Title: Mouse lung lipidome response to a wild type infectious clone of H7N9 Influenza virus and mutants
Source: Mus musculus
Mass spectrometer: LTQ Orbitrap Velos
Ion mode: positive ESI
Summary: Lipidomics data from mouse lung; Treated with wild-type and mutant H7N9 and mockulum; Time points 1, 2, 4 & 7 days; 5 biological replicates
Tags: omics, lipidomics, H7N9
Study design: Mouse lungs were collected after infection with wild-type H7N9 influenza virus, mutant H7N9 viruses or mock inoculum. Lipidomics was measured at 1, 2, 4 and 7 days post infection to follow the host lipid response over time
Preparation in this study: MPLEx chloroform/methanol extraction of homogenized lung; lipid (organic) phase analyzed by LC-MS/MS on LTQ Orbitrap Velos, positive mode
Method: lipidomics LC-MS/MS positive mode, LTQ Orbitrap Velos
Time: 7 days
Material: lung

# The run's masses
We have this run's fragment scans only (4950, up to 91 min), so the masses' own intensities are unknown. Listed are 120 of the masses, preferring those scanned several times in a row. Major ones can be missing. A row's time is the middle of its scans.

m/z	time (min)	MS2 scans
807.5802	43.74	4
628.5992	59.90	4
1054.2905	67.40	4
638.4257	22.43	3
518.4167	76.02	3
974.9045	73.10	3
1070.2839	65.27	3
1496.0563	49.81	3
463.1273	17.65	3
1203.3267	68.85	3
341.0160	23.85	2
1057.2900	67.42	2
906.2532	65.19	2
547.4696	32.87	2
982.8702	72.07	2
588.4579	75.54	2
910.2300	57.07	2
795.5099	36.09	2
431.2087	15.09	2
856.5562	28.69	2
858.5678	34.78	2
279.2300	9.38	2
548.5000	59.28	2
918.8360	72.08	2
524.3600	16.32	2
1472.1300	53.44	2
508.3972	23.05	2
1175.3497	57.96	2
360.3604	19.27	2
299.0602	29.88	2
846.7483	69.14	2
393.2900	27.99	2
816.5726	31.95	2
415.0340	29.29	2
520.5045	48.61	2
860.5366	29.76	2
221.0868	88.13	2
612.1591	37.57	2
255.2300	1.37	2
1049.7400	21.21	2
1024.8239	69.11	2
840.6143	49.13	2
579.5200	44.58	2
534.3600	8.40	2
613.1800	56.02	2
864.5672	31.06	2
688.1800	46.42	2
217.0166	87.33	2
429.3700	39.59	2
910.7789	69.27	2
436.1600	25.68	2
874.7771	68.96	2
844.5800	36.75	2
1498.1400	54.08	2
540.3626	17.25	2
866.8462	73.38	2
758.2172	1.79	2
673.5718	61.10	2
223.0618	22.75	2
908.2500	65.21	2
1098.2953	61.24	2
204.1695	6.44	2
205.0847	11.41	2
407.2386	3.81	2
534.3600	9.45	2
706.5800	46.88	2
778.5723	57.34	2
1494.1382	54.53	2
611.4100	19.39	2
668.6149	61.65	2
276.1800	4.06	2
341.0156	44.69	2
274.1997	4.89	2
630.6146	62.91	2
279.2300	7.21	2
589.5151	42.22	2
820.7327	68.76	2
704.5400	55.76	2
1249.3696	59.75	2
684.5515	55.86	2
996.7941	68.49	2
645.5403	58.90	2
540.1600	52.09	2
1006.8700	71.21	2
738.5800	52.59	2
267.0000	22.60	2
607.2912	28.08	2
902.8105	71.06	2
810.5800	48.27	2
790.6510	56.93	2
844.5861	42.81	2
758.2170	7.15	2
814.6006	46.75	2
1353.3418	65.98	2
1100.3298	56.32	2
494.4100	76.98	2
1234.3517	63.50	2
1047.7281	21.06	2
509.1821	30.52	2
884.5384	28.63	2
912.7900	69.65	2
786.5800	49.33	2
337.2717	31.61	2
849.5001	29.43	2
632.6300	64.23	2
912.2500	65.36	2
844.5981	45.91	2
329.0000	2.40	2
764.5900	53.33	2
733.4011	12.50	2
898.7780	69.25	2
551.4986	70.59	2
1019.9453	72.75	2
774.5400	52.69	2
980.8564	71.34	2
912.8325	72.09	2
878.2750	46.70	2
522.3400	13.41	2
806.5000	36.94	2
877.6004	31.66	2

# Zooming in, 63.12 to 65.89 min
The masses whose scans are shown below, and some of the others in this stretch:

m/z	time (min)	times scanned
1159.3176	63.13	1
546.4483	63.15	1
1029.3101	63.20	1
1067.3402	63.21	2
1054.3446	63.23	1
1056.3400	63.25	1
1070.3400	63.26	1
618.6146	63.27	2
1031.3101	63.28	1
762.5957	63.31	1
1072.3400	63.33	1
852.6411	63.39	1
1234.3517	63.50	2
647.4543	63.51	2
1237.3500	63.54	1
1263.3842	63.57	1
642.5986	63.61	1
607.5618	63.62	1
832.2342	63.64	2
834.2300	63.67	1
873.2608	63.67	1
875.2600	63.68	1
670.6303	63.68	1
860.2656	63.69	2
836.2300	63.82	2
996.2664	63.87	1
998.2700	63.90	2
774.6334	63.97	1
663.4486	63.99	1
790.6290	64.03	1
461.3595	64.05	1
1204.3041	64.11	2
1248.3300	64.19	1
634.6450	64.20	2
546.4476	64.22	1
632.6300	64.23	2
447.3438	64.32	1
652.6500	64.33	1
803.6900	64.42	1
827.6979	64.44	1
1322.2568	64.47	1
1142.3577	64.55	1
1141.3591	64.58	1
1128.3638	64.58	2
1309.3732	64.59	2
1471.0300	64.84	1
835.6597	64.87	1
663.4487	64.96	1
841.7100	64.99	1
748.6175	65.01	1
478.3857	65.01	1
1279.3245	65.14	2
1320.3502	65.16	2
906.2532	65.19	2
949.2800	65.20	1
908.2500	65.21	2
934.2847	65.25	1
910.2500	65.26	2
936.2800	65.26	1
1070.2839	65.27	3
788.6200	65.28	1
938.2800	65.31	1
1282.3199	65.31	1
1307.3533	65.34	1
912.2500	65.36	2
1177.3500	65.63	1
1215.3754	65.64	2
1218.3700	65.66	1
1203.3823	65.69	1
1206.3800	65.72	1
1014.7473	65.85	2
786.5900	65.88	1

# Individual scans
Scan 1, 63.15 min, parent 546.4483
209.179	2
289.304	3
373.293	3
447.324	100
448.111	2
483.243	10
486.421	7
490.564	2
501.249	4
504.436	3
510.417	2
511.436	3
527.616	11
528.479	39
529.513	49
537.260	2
Ion formula probably C34H60NO4+. A better scan would help confirm this. Some main peaks are unassigned, so the spectrum may be mixed.

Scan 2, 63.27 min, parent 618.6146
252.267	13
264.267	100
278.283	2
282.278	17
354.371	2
Cer 18:1;O2/23:0, C41H81NO3, [M+H-H2O]+; ceramide by its class-specific fragments.
Fragment ions:
  282.278 = C18H36NO+
  264.267 = C18H34N+
  252.267 = C17H34N+

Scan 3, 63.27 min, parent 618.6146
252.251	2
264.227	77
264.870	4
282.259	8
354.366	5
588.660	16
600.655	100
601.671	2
Ion formula C41H80NO2+; adduct and structure open. A better scan would help confirm this. Some main peaks are unassigned, so the spectrum may be mixed.

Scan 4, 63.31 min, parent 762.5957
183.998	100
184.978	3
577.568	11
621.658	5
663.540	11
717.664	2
Ion formula probably C42H85NO8P+. Some main peaks are unassigned, so the spectrum may be mixed.

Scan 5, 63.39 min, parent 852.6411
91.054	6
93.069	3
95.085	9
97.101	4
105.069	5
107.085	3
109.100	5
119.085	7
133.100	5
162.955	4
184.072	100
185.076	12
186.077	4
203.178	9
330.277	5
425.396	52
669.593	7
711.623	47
Ion formula C49H91NO8P+; adduct and structure open.
Fragment ions:
  711.623 = C47H83O4+
  425.396 = C27H53O3+
  330.277 = C22H36NO+
  203.178 = C15H23+
  184.072 = C5H15NO4P+
  133.100 = C10H13+
  119.085 = C9H11+
  109.100 = C8H13+
  105.069 = C8H9+
  97.101 = C7H13+
  95.085 = C7H11+
  91.054 = C7H7+

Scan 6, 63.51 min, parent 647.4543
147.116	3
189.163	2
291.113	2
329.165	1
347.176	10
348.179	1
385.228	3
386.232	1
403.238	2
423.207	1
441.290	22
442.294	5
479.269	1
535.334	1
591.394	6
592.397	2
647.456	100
[M+H]+ of C42H63O3P; a weak lead is Irgafos 168, CC(C)(C)c1ccc(OP(Oc2ccc(C(C)(C)C)cc2C(C)(C)C)Oc2ccc(C(C)(C)C)cc2C(C)(C)C)c(C(C)(C)C)c1 or something close to it. Class: Benzene and substituted derivatives.
Fragment ions:
  647.456 = C42H64O3P+ precursor
  591.394 = C38H56O3P+ (loss of C4H8)
  403.238 = C24H36O3P+
  347.176 = C20H28O3P+
  291.113 = C16H20O3P+
  189.163 = C14H21+
  147.116 = C11H15+
Chance of each structure for C42H63O3P [M+H]+:
  0.38 Irgafos 168, CC(C)(C)c1ccc(OP(Oc2ccc(C(C)(C)C)cc2C(C)(C)C)Oc2ccc(C(C)(C)C)cc2C(C)(C)C)c(C(C)(C)C)c1
  0.03 tris(3,5-ditert-butylphenyl) phosphite, CC(C)(C)c1cc(OP(Oc2cc(C(C)(C)C)cc(C(C)(C)C)c2)Oc2cc(C(C)(C)C)cc(C(C)(C)C)c2)cc(C(C)(C)C)c1
  0.59 none of these

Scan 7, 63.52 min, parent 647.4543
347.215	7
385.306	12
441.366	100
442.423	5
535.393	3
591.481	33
Ion formula C42H64O3P+; adduct and structure open. A better scan would help confirm this.

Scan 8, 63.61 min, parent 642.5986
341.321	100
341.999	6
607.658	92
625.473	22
Ion formula probably C39H80NO5+. Some main peaks are unassigned, so the spectrum may be mixed.

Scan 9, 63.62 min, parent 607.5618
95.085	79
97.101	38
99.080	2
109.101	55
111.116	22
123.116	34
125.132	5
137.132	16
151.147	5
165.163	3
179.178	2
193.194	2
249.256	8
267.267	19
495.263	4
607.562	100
Ion formula C39H75O4+; adduct and structure open.
Fragment ions:
  607.562 = C39H75O4+ precursor
  267.267 = C18H35O+
  249.256 = C18H33+
  151.147 = C11H19+
  137.132 = C10H17+
  125.132 = C9H17+
  123.116 = C9H15+
  111.116 = C8H15+
  109.101 = C8H13+
  97.101 = C7H13+
  95.085 = C7H11+

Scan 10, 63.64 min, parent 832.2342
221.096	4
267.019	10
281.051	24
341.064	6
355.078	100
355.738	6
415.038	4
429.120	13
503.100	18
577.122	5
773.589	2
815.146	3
Reads as siloxane background ion. A better scan would help confirm this.

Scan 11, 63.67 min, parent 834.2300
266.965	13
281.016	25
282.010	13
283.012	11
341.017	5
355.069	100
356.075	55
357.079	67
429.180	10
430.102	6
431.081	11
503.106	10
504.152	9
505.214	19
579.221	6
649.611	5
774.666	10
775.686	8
Reads as siloxane background ion. A better scan would help confirm this.

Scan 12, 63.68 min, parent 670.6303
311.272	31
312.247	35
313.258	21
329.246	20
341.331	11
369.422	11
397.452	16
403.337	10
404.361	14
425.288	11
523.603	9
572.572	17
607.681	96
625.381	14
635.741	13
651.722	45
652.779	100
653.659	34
Ion formula probably C41H84NO5+.

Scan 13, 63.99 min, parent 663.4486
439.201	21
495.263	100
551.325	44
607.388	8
Level 2: Tris(2,4-di-tert-butylphenyl)phosphate | C42H63O4P | [M+H]+ | c1cc(C(C)(C)C)cc(C(C)(C)C)c1OP(=O)(Oc1ccc(C(C)(C)C)cc1C(C)(C)C)Oc1ccc(C(C)(C)C)cc1C(C)(C)C. Belongs to Organic phosphoric acids and derivatives.
Fragment ions:
  607.388 = C38H56O4P+ (loss of C4H8)
  551.325 = C34H48O4P+
  495.263 = C30H40O4P+
  439.201 = C26H32O4P+

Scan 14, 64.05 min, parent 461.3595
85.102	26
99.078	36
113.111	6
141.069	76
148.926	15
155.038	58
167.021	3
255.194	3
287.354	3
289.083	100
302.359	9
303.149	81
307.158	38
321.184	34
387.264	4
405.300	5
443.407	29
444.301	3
Ion formula C29H49O4+; adduct and structure open. A better scan would help confirm this. Some main peaks are unassigned, so the spectrum may be mixed.

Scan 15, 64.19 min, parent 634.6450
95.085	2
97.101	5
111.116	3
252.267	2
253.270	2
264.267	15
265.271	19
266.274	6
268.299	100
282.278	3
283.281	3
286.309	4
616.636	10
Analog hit: Cer 42:2;O2 | [M+H-H2O]+ | delta +4.0313 | +H4. Ion formula C42H84NO2+. Reads as four more hydrogens. Treat the relationship as a lead only.
Fragment ions:
  616.636 = C42H82NO+ (loss of H2O)
  286.309 = C18H40NO+
  282.278 = C18H36NO+
  268.299 = C18H38N+
  264.267 = C18H34N+
  252.267 = C17H34N+

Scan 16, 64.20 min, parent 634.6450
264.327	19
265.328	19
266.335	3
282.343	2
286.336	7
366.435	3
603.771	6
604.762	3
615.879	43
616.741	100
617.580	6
Ion formula C42H84NO2+; adduct and structure open. A better scan would help confirm this. Some main peaks are unassigned, so the spectrum may be mixed.

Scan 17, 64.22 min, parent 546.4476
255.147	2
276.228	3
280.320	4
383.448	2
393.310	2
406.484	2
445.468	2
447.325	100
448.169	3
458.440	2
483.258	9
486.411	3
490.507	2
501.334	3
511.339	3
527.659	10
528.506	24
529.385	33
Ion formula probably C34H60NO4+. A better scan would help confirm this. Some main peaks are unassigned, so the spectrum may be mixed.

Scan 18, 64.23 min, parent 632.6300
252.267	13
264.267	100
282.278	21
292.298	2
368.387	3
Level 3: Cer 18:1;O2/24:0 | C42H83NO3 | [M+H-H2O]+. Double-bond positions are not determined.
Fragment ions:
  282.278 = C18H36NO+
  264.267 = C18H34N+
  252.267 = C17H34N+

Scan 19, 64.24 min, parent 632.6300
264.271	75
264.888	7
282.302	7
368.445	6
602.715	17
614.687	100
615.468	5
Ion formula probably C42H82NO2+. A better scan would help confirm this. Some main peaks are unassigned, so the spectrum may be mixed.

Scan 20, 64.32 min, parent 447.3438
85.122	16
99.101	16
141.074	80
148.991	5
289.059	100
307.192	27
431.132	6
Ion formula probably C28H47O4+. A better scan would help confirm this. Some main peaks are unassigned, so the spectrum may be mixed.

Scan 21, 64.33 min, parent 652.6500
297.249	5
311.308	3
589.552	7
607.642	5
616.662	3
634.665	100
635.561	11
Reads as inorganic or metal-containing ion.

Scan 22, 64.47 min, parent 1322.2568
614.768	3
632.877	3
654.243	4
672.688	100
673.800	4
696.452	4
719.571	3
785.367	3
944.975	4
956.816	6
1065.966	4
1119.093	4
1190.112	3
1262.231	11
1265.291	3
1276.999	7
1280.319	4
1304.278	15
Ion formula probably C84H166N2NaO6+. Another ion of the same compound would help confirm this. Some main peaks are unassigned, so the spectrum may be mixed.

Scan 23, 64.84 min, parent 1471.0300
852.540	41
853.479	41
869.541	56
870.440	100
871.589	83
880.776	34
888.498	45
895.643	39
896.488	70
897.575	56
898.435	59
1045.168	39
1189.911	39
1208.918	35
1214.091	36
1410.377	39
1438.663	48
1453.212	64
Ion formula probably C81H150NO17P2+. Some main peaks are unassigned, so the spectrum may be mixed.

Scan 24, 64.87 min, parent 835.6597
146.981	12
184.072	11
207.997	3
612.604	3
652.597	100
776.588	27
C47H93N2NaO6P+; most likely C47H93N2O6P as [M+Na]+. No structure assigned.
Fragment ions:
  776.588 = C44H84NNaO6P+ (loss of C3H9N)
  146.981 = C2H5NaO4P+

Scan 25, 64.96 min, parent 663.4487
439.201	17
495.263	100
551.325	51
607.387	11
Neutral formula C42H63O4P ([M+H]+); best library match Tris(2,4-di-tert-butylphenyl)phosphate, SMILES CC(C)(C)c1ccc(OP(=O)(Oc2ccc(C(C)(C)C)cc2C(C)(C)C)Oc2ccc(C(C)(C)C)cc2C(C)(C)C)c(C(C)(C)C)c1.
Fragment ions:
  607.387 = C38H56O4P+ (loss of C4H8)
  551.325 = C34H48O4P+
  495.263 = C30H40O4P+
  439.201 = C26H32O4P+

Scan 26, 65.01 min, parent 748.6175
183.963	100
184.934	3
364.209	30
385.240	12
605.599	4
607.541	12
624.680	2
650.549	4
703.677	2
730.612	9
Ion formula probably C42H87NO7P+.

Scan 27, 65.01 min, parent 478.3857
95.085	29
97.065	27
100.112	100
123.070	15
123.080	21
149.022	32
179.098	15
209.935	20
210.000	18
Ion formula probably C29H52NO4+.
Fragment ions:
  149.022 = C8H5O3+
  123.080 = C8H11O+
  97.065 = C6H9O+
  95.085 = C7H11+

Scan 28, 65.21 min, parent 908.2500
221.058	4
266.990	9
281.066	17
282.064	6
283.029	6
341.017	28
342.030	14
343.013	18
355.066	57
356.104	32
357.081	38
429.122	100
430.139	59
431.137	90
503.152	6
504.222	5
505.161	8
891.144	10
Reads as siloxane background ion. A better scan would help confirm this.

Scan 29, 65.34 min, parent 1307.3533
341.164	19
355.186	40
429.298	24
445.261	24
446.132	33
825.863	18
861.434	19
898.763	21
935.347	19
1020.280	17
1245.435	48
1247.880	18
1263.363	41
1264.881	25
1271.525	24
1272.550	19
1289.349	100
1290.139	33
Precursor loses H2O to 1289.349, CO2 to 1263.363. No formula scored well. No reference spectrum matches.

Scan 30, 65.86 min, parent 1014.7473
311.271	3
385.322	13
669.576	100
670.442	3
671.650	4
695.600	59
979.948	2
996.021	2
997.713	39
Ion formula probably C67H100NO6+. Class: Glycerolipids. A better scan would help confirm this.
Fragment ions:
  669.576 = C44H77O4+

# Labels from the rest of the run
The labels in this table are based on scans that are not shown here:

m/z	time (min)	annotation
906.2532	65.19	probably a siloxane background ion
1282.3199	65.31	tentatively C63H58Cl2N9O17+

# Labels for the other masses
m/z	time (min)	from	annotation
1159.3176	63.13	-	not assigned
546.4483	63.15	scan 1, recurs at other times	tentatively C34H60NO4+ (the spectrum may be mixed) (perhaps background, or a peak's tail)
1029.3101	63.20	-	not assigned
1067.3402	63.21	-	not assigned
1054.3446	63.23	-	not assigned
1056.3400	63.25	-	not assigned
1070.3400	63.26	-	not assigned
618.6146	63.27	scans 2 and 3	Cer 18:1;O2/23:0, C41H81NO3 [M+H-H2O]+
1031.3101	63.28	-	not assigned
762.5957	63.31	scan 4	tentatively C42H85NO8P+ (the spectrum may be mixed)
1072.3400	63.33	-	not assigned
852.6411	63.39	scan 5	C49H91NO8P+
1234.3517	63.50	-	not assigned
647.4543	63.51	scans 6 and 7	tentatively Irgafos 168 or an isomer, C42H63O3P [M+H]+, usually a lab contaminant
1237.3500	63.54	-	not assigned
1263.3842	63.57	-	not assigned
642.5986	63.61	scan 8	tentatively C39H80NO5+ (the spectrum may be mixed)
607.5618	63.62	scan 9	C39H75O4+
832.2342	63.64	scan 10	probably a siloxane background ion
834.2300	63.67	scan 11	probably a siloxane background ion
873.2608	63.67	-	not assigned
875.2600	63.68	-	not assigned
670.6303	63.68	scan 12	tentatively C41H84NO5+
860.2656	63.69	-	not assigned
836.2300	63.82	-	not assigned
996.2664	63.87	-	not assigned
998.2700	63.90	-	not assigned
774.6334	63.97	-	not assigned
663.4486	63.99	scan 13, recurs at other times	putatively Tris(2,4-di-tert-butylphenyl)phosphate, C42H63O4P [M+H]+, usually a lab contaminant (perhaps background, or a peak's tail)
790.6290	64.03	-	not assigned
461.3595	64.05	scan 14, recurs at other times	probably C29H49O4+ (the spectrum may be mixed) (perhaps background, or a peak's tail)
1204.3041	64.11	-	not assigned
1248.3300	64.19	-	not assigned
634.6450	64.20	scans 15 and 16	C42H84NO2+
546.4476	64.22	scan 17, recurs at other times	tentatively C34H60NO4+ (the spectrum may be mixed) (perhaps background, or a peak's tail)
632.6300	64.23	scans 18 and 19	Cer 18:1;O2/24:0, C42H83NO3 [M+H-H2O]+
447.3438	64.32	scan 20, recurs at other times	tentatively C28H47O4+ (the spectrum may be mixed) (perhaps background, or a peak's tail)
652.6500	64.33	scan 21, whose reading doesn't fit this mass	not assigned
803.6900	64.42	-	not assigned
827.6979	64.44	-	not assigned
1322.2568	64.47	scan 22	tentatively C84H166N2NaO6+ (the spectrum may be mixed)
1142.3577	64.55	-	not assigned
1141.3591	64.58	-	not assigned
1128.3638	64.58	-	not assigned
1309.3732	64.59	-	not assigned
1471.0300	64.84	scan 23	tentatively C81H150NO17P2+ (the spectrum may be mixed)
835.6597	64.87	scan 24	probably C47H93N2O6P [M+Na]+
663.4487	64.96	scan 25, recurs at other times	putatively Tris(2,4-di-tert-butylphenyl)phosphate, C42H63O4P [M+H]+, usually a lab contaminant (perhaps background, or a peak's tail)
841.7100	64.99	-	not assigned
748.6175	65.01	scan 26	tentatively C42H87NO7P+
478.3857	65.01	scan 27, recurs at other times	tentatively C29H52NO4+ (perhaps background, or a peak's tail)
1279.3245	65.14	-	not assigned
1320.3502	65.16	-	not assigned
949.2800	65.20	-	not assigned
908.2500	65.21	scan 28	probably a siloxane background ion
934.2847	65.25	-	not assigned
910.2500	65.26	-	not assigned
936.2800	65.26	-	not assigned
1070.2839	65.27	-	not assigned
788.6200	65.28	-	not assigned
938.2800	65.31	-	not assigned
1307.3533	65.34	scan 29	not assigned
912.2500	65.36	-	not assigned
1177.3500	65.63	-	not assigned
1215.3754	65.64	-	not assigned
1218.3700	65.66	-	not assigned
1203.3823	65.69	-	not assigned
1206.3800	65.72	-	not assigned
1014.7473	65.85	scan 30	tentatively C67H100NO6+
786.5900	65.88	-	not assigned